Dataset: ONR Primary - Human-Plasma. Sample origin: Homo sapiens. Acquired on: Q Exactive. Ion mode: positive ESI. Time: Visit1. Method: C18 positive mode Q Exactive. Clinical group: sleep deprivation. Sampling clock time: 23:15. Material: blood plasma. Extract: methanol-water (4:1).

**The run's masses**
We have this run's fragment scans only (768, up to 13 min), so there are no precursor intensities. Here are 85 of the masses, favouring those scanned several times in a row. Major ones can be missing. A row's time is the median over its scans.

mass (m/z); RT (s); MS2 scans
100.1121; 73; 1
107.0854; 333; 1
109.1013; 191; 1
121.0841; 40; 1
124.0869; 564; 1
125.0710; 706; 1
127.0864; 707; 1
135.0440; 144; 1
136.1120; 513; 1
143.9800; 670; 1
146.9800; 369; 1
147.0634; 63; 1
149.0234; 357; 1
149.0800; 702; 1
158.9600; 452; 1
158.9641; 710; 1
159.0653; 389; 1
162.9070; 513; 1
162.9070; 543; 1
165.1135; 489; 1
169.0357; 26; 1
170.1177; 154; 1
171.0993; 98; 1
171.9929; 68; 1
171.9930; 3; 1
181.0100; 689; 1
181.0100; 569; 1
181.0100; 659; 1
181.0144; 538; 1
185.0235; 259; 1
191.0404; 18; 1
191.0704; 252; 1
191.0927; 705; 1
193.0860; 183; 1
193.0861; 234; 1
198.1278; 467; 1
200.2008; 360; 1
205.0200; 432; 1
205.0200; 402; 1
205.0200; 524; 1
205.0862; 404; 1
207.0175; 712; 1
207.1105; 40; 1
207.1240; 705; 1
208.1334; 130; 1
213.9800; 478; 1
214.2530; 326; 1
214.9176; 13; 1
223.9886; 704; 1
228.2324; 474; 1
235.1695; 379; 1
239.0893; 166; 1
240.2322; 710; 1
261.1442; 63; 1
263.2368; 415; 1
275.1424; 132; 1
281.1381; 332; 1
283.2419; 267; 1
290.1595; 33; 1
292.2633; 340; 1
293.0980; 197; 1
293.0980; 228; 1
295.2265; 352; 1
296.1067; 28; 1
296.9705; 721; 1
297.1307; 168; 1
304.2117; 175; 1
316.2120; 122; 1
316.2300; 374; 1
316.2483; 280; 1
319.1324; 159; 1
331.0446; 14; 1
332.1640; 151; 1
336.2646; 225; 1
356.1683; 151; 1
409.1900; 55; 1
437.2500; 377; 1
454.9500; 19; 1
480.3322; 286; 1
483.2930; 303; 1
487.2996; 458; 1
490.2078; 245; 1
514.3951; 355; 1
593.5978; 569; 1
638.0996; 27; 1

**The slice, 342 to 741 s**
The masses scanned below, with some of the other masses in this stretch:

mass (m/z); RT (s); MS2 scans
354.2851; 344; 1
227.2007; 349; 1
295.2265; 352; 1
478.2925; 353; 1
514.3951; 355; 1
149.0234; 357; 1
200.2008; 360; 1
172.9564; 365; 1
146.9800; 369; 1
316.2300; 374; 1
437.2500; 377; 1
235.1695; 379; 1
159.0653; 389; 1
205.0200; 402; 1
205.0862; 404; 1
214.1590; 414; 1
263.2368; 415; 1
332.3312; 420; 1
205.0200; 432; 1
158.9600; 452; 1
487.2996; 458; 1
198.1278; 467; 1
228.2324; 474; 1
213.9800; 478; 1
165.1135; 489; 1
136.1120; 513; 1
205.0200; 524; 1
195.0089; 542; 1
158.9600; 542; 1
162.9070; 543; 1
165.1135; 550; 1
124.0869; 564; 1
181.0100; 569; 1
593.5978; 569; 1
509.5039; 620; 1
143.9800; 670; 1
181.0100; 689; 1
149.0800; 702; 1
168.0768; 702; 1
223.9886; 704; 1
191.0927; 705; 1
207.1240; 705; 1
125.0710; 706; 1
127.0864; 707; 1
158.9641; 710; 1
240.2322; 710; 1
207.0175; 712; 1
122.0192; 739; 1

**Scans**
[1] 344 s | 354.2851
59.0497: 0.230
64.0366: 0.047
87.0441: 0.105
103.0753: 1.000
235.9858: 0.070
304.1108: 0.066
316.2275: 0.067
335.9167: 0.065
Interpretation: Likely formula C17H36O6 ([M+NH4]+, ion C17H40NO6+). Confidence 0.91. Likely class: Organooxygen compounds.
Peak assignments:
59.0497 C3H7O+
87.0441 C4H7O2+
103.0753 C5H11O2+
Chance of each structure for C17H36O6 [M+NH4]+:
0.42 CCCCOCCOCCOCOCCOCCOCCCC
0.58 none of these

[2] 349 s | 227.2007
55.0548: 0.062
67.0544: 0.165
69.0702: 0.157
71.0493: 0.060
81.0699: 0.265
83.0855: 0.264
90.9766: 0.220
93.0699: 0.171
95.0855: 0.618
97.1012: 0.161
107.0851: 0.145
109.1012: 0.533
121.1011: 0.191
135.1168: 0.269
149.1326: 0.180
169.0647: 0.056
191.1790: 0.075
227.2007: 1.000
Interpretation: Likely formula C14H26O2 ([M+H]+, ion C14H27O2+). Confidence 0.90.
Peak assignments:
55.0548 C4H7+
67.0544 C5H7+
69.0702 C5H9+
71.0493 C4H7O+
81.0699 C6H9+
83.0855 C6H11+
93.0699 C7H9+
95.0855 C7H11+
97.1012 C7H13+
107.0851 C8H11+
109.1012 C8H13+
121.1011 C9H13+
149.1326 C11H17+
191.1790 C14H23+ loss of 2 H2O
227.2007 C14H27O2+ (precursor)
Chance of each structure for C14H26O2 [M+H]+:
0.06 oxacyclopentadecan-8-one, O=C1CCCCCCCOCCCCCC1
0.05 14-hydroxytetradec-9-en-2-one, CC(=O)CCCCCCC=CCCCCO
0.04 tetradeca-5,9-diene-1,14-diol, OCCCCC=CCCC=CCCCCO
0.85 none of these

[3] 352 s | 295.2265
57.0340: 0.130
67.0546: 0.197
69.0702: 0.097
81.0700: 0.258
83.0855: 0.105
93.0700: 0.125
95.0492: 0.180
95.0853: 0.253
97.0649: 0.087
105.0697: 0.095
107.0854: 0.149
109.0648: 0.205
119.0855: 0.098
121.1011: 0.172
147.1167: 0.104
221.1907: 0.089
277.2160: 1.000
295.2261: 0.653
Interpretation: Ion formula C18H31O3+; adduct and structure open. Confidence 1.00.
Peak assignments:
57.0340 C3H5O+
67.0546 C5H7+
69.0702 C5H9+
81.0700 C6H9+
83.0855 C6H11+
93.0700 C7H9+
95.0492 C6H7O+
95.0853 C7H11+
97.0649 C6H9O+
105.0697 C8H9+
107.0854 C8H11+
109.0648 C7H9O+
119.0855 C9H11+
121.1011 C9H13+
147.1167 C11H15+
221.1907 C15H25O+ loss of C3H6O2
277.2160 C18H29O2+ loss of H2O
295.2261 C18H31O3+ (precursor)

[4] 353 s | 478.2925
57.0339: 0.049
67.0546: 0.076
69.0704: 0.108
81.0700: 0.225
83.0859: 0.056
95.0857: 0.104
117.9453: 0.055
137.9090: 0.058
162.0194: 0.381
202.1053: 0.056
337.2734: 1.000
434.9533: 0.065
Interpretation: lysophosphatidylethanolamine; LPE 18:2; C23H44NO7P; [M+H]+.
Peak assignments:
57.0339 C3H5O+
67.0546 C5H7+
69.0704 C5H9+
81.0700 C6H9+
83.0859 C6H11+
95.0857 C7H11+
337.2734 C21H37O3+

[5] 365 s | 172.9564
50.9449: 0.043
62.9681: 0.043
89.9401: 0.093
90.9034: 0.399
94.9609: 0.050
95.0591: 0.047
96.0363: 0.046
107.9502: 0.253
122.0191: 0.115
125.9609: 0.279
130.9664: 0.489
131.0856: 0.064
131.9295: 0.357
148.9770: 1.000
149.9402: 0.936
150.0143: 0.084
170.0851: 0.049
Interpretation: Likely inorganic or metal-containing ion. Confidence 0.80.

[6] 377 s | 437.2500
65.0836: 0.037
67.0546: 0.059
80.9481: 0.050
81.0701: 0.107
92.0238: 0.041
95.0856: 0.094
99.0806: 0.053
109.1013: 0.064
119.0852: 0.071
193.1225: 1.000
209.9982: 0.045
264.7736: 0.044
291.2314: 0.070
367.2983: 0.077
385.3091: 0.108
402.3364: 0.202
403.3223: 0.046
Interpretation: By mass alone: 119.0852 C9H11+, 109.1013 C8H13+, 99.0806 C6H11O+, 95.0856 C7H11+, 81.0701 C6H9+, 67.0546 C5H7+. No formula scored well. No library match.

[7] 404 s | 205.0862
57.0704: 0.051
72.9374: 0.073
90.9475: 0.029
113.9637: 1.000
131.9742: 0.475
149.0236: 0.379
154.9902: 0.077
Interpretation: Ion formula C12H13O3+; adduct and structure open. This scan alone may not settle the call. Some main peaks are unassigned, so the spectrum may be mixed.

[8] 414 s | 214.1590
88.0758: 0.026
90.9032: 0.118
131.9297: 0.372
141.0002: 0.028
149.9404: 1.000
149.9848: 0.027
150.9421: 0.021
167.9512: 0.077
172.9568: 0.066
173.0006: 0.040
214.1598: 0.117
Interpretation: Likely inorganic or metal-containing ion. Confidence 0.80.

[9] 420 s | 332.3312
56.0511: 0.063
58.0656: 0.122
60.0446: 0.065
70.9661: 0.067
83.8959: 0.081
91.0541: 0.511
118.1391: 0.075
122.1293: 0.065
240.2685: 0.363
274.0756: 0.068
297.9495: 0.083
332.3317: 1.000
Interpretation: [M]+ of C23H42N: Benzyl-dimethyl-tetradecylammonium, CCCCCCCCCCCCCC[N+](C)(C)Cc1ccccc1, or an isomer much like it. Confidence 0.92. Likely class: Benzene and substituted derivatives. This scan alone may not settle the call.
Peak assignments:
58.0656 C3H8N+
91.0541 C7H7+
240.2685 C16H34N+ loss of C7H8
332.3317 C23H42N+ (precursor)

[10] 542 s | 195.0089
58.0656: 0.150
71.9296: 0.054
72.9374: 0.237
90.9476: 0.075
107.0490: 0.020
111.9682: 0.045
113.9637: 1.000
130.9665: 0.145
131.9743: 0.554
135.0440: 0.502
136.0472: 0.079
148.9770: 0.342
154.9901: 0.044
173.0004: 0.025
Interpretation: Likely inorganic or metal-containing ion. Confidence 0.80.

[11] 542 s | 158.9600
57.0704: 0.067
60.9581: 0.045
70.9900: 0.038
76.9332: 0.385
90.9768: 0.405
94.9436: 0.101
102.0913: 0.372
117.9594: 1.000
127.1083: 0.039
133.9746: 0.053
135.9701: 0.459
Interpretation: Likely inorganic or metal-containing ion. Confidence 0.80.

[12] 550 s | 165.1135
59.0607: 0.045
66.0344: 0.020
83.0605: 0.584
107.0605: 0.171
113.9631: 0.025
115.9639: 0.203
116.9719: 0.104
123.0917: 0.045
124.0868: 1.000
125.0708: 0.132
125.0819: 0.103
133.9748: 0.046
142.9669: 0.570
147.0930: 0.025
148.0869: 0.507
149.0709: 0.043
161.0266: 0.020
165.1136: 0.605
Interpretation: Tentative composition C8H13N4+. Confidence 0.80.
Peak assignments:
59.0607 C2H7N2+
83.0605 C4H7N2+ loss of C4H6N2
107.0605 C6H7N2+ loss of C2H6N2
123.0917 C7H11N2+ loss of CH2N2
124.0868 C6H10N3+ loss of C2H3N
125.0819 C5H9N4+ loss of C3H4
148.0869 C8H10N3+ loss of NH3
165.1136 C8H13N4+ (precursor)

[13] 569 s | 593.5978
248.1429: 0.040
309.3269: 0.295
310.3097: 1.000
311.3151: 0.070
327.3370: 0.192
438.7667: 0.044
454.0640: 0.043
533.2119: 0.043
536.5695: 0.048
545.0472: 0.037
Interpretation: [M+H]+ of C38H76N2O2; probably CCCCCCCCCCCCCCCCCC(=O)NCCNC(=O)CCCCCCCCCCCCCCCCC or a near isomer. Confidence 0.75. Likely class: Fatty Acyls.
Peak assignments:
309.3269 C20H41N2+
310.3097 C20H40NO+
327.3370 C20H43N2O+

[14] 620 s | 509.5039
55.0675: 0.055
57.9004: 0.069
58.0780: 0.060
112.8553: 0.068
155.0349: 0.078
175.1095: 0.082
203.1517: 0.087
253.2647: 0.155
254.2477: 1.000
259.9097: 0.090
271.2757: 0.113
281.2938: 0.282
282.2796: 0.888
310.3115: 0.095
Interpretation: Likely formula C32H64N2O2 ([M+H]+, ion C32H65N2O2+). Confidence 0.90. Likely class: Fatty Acyls.
Peak assignments:
253.2647 C16H33N2+
254.2477 C16H32NO+
282.2796 C18H36NO+
310.3115 C20H40NO+
Chance of each structure for C32H64N2O2 [M+H]+:
0.50 N-[2-(tetradecanoylamino)ethyl]hexadecanamide, CCCCCCCCCCCCCCCC(=O)NCCNC(=O)CCCCCCCCCCCCC
0.50 none of these

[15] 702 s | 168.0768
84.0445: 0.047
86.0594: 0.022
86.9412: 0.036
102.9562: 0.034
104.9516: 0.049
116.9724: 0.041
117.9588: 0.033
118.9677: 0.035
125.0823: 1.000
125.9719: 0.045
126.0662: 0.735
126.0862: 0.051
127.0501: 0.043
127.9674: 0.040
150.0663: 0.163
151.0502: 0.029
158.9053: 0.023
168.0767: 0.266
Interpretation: Likely formula C7H9N3O2 ([M+H]+, ion C7H10N3O2+).

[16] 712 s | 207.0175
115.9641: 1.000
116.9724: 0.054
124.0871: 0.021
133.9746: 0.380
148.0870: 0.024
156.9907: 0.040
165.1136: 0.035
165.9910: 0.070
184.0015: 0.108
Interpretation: Likely inorganic or metal-containing ion. This scan alone may not settle the call. Confidence 0.78.

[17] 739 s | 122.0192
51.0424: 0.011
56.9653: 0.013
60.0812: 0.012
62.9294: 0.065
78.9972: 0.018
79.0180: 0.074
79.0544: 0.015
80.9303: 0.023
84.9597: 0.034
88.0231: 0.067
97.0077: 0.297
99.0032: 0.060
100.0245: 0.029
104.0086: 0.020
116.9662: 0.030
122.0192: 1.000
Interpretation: No formula scored well. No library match.

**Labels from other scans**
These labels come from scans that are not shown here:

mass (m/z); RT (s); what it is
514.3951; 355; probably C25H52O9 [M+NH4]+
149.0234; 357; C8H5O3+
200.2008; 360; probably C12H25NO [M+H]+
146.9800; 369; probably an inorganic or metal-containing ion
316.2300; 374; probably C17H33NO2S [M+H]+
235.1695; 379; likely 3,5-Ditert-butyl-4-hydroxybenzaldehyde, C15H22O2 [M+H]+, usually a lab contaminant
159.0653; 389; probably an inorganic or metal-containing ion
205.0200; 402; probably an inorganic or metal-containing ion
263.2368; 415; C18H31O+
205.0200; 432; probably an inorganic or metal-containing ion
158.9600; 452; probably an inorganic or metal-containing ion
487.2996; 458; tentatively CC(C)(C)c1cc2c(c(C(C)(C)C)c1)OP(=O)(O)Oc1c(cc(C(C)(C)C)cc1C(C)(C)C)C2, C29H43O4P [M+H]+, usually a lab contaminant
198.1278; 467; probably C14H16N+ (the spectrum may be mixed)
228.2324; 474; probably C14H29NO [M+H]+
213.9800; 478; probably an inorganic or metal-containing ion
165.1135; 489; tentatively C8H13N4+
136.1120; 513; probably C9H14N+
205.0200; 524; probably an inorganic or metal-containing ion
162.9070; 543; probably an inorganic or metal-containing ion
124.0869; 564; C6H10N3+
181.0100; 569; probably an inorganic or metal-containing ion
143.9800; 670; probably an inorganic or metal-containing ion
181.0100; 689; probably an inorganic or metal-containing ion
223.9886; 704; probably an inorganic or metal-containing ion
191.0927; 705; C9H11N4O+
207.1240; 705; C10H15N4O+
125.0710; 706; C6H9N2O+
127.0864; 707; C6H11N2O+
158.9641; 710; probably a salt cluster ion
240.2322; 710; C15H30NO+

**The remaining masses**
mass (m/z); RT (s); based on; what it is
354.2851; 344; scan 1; probably C17H36O6 [M+NH4]+
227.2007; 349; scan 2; probably C14H26O2 [M+H]+
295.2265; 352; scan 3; C18H31O3+
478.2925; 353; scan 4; LPE 18:2, C23H44NO7P [M+H]+
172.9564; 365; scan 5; probably an inorganic or metal-containing ion
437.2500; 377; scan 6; unlabelled
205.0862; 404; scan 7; probably C12H13O3+ (the spectrum may be mixed)
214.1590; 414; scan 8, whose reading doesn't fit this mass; unlabelled
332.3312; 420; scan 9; likely Benzyl-dimethyl-tetradecylammonium or an isomer, C23H42N [M]+, usually a lab contaminant
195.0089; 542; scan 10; probably an inorganic or metal-containing ion
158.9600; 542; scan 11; probably an inorganic or metal-containing ion
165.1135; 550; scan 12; tentatively C8H13N4+
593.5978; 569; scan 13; likely CCCCCCCCCCCCCCCCCC(=O)NCCNC(=O)CCCCCCCCCCCCCCCCC or an isomer, C38H76N2O2 [M+H]+, usually a lab contaminant
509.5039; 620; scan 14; probably C32H64N2O2 [M+H]+
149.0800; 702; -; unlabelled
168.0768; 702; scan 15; probably C7H9N3O2 [M+H]+
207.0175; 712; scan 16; probably an inorganic or metal-containing ion
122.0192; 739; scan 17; unlabelled